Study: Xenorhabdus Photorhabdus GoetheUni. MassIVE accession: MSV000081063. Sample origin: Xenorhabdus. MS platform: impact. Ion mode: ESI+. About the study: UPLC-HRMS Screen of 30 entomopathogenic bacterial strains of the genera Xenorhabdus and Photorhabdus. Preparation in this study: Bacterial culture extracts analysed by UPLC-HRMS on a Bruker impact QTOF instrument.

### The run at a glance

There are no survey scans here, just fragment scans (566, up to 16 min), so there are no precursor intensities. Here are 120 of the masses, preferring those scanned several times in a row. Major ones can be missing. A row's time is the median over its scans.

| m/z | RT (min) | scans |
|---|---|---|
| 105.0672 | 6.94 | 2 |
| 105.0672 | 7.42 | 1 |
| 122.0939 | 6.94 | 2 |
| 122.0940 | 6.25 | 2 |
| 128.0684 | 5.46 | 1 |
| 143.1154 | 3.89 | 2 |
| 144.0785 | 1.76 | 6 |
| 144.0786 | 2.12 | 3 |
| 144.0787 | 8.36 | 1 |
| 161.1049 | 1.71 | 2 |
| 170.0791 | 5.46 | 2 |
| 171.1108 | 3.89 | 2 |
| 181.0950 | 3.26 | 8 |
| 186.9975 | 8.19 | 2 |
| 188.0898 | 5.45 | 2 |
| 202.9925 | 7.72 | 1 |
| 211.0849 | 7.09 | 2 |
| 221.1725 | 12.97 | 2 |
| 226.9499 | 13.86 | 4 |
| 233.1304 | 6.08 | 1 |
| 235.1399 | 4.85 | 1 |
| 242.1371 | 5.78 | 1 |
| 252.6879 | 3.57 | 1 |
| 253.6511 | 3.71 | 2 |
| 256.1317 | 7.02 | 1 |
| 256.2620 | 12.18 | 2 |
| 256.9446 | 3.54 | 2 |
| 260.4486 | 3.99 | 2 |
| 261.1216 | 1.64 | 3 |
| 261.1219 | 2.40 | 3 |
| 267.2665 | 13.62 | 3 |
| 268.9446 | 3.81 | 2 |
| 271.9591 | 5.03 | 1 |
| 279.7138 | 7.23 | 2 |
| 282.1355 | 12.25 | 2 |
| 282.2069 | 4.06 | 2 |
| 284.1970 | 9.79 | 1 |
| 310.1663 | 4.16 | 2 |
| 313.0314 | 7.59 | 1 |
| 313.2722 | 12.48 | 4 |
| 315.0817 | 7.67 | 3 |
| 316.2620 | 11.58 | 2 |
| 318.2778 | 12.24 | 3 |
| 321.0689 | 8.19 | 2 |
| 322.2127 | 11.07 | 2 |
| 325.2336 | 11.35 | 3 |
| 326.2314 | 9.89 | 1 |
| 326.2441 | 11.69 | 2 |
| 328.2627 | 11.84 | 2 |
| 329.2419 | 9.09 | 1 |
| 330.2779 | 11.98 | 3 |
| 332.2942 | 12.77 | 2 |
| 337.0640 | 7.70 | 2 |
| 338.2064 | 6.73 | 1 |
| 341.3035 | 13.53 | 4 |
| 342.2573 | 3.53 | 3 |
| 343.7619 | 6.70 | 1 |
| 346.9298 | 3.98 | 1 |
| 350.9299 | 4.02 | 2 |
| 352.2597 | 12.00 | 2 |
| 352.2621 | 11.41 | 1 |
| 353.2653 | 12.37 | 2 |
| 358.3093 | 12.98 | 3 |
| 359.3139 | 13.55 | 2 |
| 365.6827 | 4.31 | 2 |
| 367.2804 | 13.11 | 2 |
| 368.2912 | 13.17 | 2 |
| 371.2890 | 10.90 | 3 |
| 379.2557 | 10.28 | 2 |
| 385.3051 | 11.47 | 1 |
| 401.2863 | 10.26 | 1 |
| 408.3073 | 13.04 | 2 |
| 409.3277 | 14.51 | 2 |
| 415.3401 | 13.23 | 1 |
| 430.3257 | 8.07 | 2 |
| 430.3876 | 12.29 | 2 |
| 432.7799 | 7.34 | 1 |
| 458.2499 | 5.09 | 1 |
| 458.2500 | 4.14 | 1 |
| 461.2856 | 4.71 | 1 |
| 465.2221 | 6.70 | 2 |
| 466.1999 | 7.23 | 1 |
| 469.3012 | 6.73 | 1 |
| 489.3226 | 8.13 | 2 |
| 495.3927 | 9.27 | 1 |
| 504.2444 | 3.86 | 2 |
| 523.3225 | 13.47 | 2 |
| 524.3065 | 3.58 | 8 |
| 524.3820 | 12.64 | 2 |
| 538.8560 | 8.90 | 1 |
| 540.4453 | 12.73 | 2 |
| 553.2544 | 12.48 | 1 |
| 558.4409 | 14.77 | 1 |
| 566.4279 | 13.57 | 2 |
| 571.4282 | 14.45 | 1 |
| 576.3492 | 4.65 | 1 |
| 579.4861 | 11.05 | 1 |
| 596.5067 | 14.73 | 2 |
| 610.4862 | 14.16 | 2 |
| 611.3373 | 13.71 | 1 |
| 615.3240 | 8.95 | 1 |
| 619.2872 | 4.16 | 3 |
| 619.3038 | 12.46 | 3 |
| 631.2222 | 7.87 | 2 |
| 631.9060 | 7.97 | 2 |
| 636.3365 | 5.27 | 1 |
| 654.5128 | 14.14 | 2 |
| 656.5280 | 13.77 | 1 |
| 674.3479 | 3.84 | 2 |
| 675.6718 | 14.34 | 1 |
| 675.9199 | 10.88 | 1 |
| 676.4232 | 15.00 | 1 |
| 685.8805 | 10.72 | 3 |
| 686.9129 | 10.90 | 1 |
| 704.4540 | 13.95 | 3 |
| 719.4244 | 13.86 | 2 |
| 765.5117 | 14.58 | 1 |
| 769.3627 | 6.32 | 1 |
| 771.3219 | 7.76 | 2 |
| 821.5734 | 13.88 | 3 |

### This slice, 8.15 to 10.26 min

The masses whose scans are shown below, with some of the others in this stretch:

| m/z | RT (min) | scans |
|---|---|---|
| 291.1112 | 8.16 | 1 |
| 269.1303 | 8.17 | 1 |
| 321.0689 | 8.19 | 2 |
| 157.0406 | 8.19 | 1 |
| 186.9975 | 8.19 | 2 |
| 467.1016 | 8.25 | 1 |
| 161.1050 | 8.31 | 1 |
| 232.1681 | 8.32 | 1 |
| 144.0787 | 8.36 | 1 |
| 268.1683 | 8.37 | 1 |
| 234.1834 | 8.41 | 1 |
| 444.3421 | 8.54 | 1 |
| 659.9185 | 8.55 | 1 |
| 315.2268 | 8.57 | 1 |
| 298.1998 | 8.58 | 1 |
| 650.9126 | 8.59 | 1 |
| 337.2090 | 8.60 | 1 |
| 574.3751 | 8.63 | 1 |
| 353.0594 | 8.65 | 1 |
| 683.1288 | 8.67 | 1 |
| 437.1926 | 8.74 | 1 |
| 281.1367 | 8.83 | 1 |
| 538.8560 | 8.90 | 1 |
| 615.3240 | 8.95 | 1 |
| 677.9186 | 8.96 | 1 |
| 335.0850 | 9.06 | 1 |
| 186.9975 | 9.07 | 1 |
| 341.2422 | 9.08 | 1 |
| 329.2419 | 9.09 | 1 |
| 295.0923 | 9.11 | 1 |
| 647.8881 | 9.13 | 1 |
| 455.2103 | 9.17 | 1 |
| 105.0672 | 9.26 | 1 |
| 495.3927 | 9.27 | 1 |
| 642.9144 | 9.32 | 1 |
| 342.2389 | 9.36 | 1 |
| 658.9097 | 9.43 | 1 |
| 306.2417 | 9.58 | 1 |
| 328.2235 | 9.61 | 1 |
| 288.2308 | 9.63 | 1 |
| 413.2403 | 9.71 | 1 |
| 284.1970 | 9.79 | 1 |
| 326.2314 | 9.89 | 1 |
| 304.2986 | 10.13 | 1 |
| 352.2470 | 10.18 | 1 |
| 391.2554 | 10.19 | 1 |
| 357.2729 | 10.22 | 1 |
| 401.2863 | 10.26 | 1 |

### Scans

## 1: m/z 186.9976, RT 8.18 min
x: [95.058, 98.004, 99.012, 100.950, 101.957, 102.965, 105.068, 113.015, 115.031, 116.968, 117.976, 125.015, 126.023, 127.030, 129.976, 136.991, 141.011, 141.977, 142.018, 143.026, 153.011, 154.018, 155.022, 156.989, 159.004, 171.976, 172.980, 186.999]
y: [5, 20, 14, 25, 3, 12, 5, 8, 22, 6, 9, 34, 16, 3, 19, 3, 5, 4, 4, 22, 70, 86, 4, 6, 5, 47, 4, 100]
Likely formula C6H6N2OS2 ([M+H]+, ion C6H7N2OS2+).
Peak formulas, by exact mass:
  95.058 C5H7N2+ loss of COS2
  98.004 C4H4NS+ loss of C2H3NOS
  100.950 C3HS2+ loss of C3H6N2O
  102.965 C3H3S2+ loss of C3H4N2O
  113.015 C4H5N2S+ loss of C2H2OS
  115.031 C4H7N2S+ loss of C2OS
  117.976 C3H4NS2+ loss of C3H3NO
  125.015 C5H5N2S+ loss of CH2OS
  129.976 C4H4NS2+ loss of C2H3NO
  141.011 C5H5N2OS+ loss of CH2S
  141.977 C5H4NS2+ loss of CH3NO
  143.026 C5H7N2OS+ loss of CS
  153.011 C6H5N2OS+ loss of H2S
  156.989 C5H5N2S2+ loss of CH2O
  159.004 C5H7N2S2+ loss of CO
  186.999 precursor

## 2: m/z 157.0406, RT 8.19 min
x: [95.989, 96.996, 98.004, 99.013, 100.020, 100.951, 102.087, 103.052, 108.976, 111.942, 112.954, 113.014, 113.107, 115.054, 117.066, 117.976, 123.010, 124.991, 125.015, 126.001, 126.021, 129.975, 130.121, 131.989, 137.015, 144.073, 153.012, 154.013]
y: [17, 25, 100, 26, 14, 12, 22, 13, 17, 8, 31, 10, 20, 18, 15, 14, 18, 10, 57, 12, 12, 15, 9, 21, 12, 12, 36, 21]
Neutral losses: CH4O to 125.015.

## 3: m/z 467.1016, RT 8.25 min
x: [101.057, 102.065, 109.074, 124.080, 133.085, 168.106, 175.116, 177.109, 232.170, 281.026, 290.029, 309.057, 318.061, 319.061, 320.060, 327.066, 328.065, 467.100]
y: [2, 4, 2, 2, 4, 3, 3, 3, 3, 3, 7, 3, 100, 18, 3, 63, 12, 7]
Formula candidates: C18H19N4O11+ 0.28.

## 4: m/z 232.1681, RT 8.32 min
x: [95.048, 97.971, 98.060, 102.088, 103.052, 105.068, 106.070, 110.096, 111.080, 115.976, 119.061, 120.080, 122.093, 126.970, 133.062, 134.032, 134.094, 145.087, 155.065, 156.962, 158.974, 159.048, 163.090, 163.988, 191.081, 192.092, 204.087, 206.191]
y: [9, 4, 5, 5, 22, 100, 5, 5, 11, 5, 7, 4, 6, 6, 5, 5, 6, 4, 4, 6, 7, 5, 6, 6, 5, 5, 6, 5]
Ion formula C15H22NO+; adduct and structure open.
Peak formulas, by exact mass:
  95.048 C6H7O+ loss of C9H15N
  98.060 C5H8NO+ loss of C10H14
  103.052 C8H7+ loss of C7H15NO
  105.068 C8H9+ loss of C7H13NO
  110.096 C7H12N+ loss of C8H10O
  111.080 C7H11O+ loss of C8H11N
  120.080 C8H10N+ loss of C7H12O
  133.062 C9H9O+ loss of C6H13N
  134.094 C9H12N+ loss of C6H10O

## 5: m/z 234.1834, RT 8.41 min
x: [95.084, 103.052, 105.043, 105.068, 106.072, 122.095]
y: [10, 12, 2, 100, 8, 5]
Ion formula C15H24NO+; adduct and structure open.
Peak formulas, by exact mass:
  95.084 C7H11+ loss of C8H13NO
  103.052 C8H7+ loss of C7H17NO
  105.068 C8H9+ loss of C7H15NO
  122.095 C8H12N+ loss of C7H12O

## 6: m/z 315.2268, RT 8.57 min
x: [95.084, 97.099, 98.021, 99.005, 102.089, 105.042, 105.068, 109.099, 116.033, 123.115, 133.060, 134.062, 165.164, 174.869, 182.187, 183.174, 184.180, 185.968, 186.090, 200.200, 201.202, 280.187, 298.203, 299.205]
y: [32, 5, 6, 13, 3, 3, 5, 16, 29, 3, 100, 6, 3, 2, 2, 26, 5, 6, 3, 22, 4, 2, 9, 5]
Formula C16H30N2O4, ion [M+H]+. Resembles Asn-C12:0 (CCCCCCCCCCCC(=O)NC(CC(N)=O)C(=O)O) but not peak for peak; possibly an isomer. Chain, branch and double-bond positions are not determined.
Peak formulas, by exact mass:
  95.084 C7H11+
  97.099 C7H13+
  98.021 C4H4NO2+
  99.005 C4H3O3+
  102.089 C5H12NO+
  109.099 C8H13+
  116.033 C4H6NO3+ loss of C12H25NO
  123.115 C9H15+ loss of C7H16N2O4
  133.060 C4H9N2O3+ loss of C12H22O
  182.187 C12H24N+ loss of C4H7NO4
  183.174 C12H23O+ loss of C4H8N2O3
  200.200 C12H26NO+ loss of C4H5NO3
  280.187 C16H26NO3+ loss of H2O + NH3

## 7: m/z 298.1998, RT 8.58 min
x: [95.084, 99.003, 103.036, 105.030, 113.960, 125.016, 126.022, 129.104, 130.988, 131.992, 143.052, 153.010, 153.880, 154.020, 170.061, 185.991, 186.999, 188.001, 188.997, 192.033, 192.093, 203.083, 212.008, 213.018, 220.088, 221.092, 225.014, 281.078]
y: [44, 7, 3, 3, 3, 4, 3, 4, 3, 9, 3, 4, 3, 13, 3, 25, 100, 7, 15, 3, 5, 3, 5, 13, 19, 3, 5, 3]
Appears at about the same time as scan 6, and together they fit one molecule, C16H30N2O4, as [M+H]+ there and [M+H-NH3]+ here. That would make the ion C16H28NO4+.

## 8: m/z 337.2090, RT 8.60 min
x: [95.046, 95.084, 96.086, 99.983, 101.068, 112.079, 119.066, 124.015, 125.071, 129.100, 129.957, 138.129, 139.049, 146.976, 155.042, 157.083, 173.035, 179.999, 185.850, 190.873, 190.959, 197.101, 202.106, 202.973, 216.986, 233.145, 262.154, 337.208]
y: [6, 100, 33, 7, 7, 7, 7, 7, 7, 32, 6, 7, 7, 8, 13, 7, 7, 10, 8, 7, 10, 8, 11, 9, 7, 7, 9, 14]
Comes out with scan 6, and the two masses fit one molecule, C16H30N2O4, as [M+H]+ there and [M+Na]+ here. Tentatively Asn-C12:0, CCCCCCCCCCCC(=O)NC(CC(N)=O)C(=O)O or a related isomer (C16H30N2O4, [M+Na]+). This ion alone may not settle the call.
Peak formulas, by exact mass:
  95.046 C4H8NaO+
  125.071 C6H9N2O+
  129.100 C6H13N2O+
  155.042 C4H8N2NaO3+ loss of C12H22O
  202.106 C9H16NO4+ loss of C7H14NNa
  337.208 precursor

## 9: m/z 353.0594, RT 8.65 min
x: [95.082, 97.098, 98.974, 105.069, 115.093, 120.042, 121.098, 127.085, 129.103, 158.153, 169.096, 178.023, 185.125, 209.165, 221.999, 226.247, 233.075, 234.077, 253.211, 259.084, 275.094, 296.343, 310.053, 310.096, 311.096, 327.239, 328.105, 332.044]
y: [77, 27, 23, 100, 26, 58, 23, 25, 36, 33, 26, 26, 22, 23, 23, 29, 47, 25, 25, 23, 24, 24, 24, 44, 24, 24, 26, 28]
Neutral losses: HNCO to 310.053. Low-mass fragments fit 129.103 C6H13N2O+.

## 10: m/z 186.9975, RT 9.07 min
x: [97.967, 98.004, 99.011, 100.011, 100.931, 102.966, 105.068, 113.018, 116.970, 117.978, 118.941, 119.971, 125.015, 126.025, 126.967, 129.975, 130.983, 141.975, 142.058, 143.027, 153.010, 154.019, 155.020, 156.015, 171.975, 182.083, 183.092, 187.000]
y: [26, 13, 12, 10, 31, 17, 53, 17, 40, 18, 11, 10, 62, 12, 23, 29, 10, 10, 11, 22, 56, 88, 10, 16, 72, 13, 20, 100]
Likely formula C6H6N2OS2 ([M+H]+, ion C6H7N2OS2+).
Peak formulas, by exact mass:
  98.004 C4H4NS+ loss of C2H3NOS
  102.966 C3H3S2+ loss of C3H4N2O
  117.978 C3H4NS2+ loss of C3H3NO
  125.015 C5H5N2S+ loss of CH2OS
  126.967 C5H3S2+ loss of CH4N2O
  129.975 C4H4NS2+ loss of C2H3NO
  141.975 C5H4NS2+ loss of CH3NO
  143.027 C5H7N2OS+ loss of CS
  153.010 C6H5N2OS+ loss of H2S
  187.000 precursor

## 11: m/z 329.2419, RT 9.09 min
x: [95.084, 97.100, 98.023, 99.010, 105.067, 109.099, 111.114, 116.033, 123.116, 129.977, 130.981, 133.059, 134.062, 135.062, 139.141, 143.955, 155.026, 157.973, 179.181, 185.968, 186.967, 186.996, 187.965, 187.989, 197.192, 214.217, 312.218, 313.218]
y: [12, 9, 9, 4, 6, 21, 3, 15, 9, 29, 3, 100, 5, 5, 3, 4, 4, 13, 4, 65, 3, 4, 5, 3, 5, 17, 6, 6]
Likely formula C17H32N2O4 ([M+H]+, ion C17H33N2O4+). Likely class: Carboxylic acids and derivatives.
Peak formulas, by exact mass:
  95.084 C7H11+
  97.100 C7H13+
  98.023 C4H4NO2+
  105.067 C8H9+
  109.099 C8H13+
  116.033 C4H6NO3+
  123.116 C9H15+
  133.059 C4H9N2O3+ loss of C13H24O
  214.217 C13H28NO+ loss of C4H5NO3

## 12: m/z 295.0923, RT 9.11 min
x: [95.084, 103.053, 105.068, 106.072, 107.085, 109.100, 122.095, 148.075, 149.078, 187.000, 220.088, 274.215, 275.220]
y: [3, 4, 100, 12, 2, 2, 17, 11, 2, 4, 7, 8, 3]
Tentative composition C14H19N2OS2+. This ion alone may not settle the call.
Peak formulas, by exact mass:
  105.068 C8H9+ loss of C6H10N2OS2
  122.095 C8H12N+ loss of C6H7NOS2
  148.075 C9H10NO+ loss of C5H9NS2

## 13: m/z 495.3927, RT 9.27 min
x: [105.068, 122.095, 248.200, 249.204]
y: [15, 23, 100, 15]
Ion formula C32H51N2O2+; adduct and structure open. Likely class: Fatty Acyls.
Peak formulas, by exact mass:
  105.068 C8H9+
  122.095 C8H12N+
  248.200 C16H26NO+

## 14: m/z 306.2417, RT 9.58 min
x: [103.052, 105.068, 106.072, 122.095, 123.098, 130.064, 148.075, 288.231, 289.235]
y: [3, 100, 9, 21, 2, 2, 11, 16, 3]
Ion formula C19H32NO2+; adduct and structure open. Likely class: Fatty Acyls.
Peak formulas, by exact mass:
  105.068 C8H9+
  122.095 C8H12N+ loss of C11H20O2
  148.075 C9H10NO+ loss of C10H22O
  288.231 C19H30NO+ loss of H2O

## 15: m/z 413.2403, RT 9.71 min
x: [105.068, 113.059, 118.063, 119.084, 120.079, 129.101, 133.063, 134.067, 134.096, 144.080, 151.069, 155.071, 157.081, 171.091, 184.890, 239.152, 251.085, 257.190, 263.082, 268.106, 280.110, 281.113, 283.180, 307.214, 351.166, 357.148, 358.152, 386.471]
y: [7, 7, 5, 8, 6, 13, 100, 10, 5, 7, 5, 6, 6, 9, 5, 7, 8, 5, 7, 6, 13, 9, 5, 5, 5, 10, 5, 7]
Formula candidates: C24H33N2O4+ 0.17.

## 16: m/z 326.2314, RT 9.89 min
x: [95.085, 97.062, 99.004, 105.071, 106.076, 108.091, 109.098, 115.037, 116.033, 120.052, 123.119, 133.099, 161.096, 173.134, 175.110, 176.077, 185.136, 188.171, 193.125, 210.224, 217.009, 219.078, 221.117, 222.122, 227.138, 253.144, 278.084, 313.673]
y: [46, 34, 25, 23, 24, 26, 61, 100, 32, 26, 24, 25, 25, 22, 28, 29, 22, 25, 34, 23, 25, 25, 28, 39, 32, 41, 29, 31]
Tentative composition C18H32NO4+. Some main peaks are unassigned, so the spectrum may be mixed.

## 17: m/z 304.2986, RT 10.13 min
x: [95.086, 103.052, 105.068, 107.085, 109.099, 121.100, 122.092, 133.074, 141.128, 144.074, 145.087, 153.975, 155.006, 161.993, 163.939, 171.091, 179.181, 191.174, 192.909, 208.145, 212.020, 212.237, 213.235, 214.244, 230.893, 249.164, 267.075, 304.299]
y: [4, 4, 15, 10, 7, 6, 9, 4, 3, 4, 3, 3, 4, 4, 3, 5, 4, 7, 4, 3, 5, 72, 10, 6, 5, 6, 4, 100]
Tentative composition C21H38N+. Likely class: Benzene and substituted derivatives.
Peak formulas, by exact mass:
  95.086 C7H11+
  103.052 C8H7+
  105.068 C8H9+ loss of C13H29N
  107.085 C8H11+ loss of C13H27N
  109.099 C8H13+ loss of C13H25N
  121.100 C9H13+ loss of C12H25N
  212.237 C14H30N+ loss of C7H8
  304.299 precursor

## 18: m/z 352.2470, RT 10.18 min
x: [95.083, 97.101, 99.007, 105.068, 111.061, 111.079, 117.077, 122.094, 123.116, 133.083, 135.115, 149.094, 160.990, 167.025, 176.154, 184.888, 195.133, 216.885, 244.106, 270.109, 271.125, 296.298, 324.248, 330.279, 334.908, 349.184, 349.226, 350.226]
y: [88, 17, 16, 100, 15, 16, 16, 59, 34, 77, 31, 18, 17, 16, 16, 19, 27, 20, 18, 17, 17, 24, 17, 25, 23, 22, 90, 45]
Tentative composition C20H34NO4+.

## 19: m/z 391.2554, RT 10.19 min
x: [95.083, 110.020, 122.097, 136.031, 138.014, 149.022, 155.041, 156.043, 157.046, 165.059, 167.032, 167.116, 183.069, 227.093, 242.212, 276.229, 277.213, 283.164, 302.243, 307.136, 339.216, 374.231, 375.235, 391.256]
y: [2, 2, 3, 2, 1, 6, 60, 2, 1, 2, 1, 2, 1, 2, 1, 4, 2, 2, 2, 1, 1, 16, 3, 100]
Tentative composition C20H36N2NaO4+.
Peak formulas, by exact mass:
  122.097 C8H12N+
  149.022 C8H5O3+
  155.041 C4H8N2NaO3+
  374.231 C20H33NNaO4+ loss of NH3
  391.256 precursor

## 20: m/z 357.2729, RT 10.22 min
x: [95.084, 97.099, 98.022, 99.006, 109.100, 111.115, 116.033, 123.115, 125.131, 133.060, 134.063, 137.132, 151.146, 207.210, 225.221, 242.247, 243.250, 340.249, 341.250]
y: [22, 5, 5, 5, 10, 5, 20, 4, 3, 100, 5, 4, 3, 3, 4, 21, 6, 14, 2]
Likely formula C19H36N2O4 ([M+H]+, ion C19H37N2O4+). Likely class: Carboxylic acids and derivatives.
Peak formulas, by exact mass:
  95.084 C7H11+
  97.099 C7H13+
  98.022 C4H4NO2+
  99.006 C4H3O3+
  109.100 C8H13+
  111.115 C8H15+
  116.033 C4H6NO3+
  123.115 C9H15+
  133.060 C4H9N2O3+
  137.132 C10H17+
  242.247 C15H32NO+ loss of C4H5NO3
  340.249 C19H34NO4+ loss of NH3

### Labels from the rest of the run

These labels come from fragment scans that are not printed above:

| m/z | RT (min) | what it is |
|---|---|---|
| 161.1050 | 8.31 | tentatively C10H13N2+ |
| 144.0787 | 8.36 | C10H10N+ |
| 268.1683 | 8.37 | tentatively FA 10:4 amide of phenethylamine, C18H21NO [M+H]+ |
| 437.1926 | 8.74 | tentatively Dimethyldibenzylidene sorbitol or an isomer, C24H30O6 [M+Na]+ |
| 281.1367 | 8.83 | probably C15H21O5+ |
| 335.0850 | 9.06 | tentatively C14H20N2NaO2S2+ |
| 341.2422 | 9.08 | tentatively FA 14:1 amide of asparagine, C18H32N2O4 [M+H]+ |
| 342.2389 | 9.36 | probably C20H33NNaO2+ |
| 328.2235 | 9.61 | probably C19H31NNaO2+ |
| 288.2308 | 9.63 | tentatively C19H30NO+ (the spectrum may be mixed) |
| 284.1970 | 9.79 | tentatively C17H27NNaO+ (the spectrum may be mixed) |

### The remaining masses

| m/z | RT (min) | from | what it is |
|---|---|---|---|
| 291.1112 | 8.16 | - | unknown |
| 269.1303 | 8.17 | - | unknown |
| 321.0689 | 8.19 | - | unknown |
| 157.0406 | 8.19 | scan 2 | unknown |
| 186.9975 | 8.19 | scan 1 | probably C6H6N2OS2 [M+H]+ |
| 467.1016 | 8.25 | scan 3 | unknown |
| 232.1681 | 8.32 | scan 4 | C15H22NO+ |
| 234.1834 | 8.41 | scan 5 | C15H24NO+ |
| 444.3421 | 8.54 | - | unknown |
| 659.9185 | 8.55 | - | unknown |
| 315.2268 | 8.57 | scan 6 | tentatively Asn-C12:0 or an isomer, C16H30N2O4 [M+H]+ |
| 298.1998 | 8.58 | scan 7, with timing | probably [M+H-NH3]+ of the molecule that gives 315.2268 (tentatively Asn-C12:0 or an isomer) |
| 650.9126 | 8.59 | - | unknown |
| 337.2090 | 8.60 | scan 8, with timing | probably [M+Na]+ of the molecule that gives 315.2268 (tentatively Asn-C12:0 or an isomer) |
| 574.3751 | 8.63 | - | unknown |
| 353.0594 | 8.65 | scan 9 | unknown |
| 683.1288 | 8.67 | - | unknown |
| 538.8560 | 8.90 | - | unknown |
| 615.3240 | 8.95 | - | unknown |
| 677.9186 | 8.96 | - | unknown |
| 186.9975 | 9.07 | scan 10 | probably C6H6N2OS2 [M+H]+ |
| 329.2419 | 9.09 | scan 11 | probably C17H32N2O4 [M+H]+ |
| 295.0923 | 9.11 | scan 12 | tentatively C14H19N2OS2+ |
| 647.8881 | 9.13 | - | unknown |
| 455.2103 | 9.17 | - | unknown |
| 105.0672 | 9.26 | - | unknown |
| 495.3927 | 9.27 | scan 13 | C32H51N2O2+ |
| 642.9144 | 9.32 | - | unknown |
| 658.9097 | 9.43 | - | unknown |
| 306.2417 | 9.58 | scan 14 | C19H32NO2+ |
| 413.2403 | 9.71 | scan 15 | unknown |
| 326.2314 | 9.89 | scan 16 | tentatively C18H32NO4+ (the spectrum may be mixed) |
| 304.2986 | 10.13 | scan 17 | tentatively C21H38N+ |
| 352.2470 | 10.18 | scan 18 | tentatively C20H34NO4+ |
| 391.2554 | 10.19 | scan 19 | tentatively C20H36N2NaO4+ |
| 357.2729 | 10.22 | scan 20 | probably C19H36N2O4 [M+H]+ |
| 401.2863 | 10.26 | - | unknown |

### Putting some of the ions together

- At 8.57 min, 3 masses probably come from one molecule, tentatively Asn-C12:0 or an isomer (C16H30N2O4): 315.2268 [M+H]+, 337.2090 [M+Na]+ and 298.1998 [M+H-NH3]+.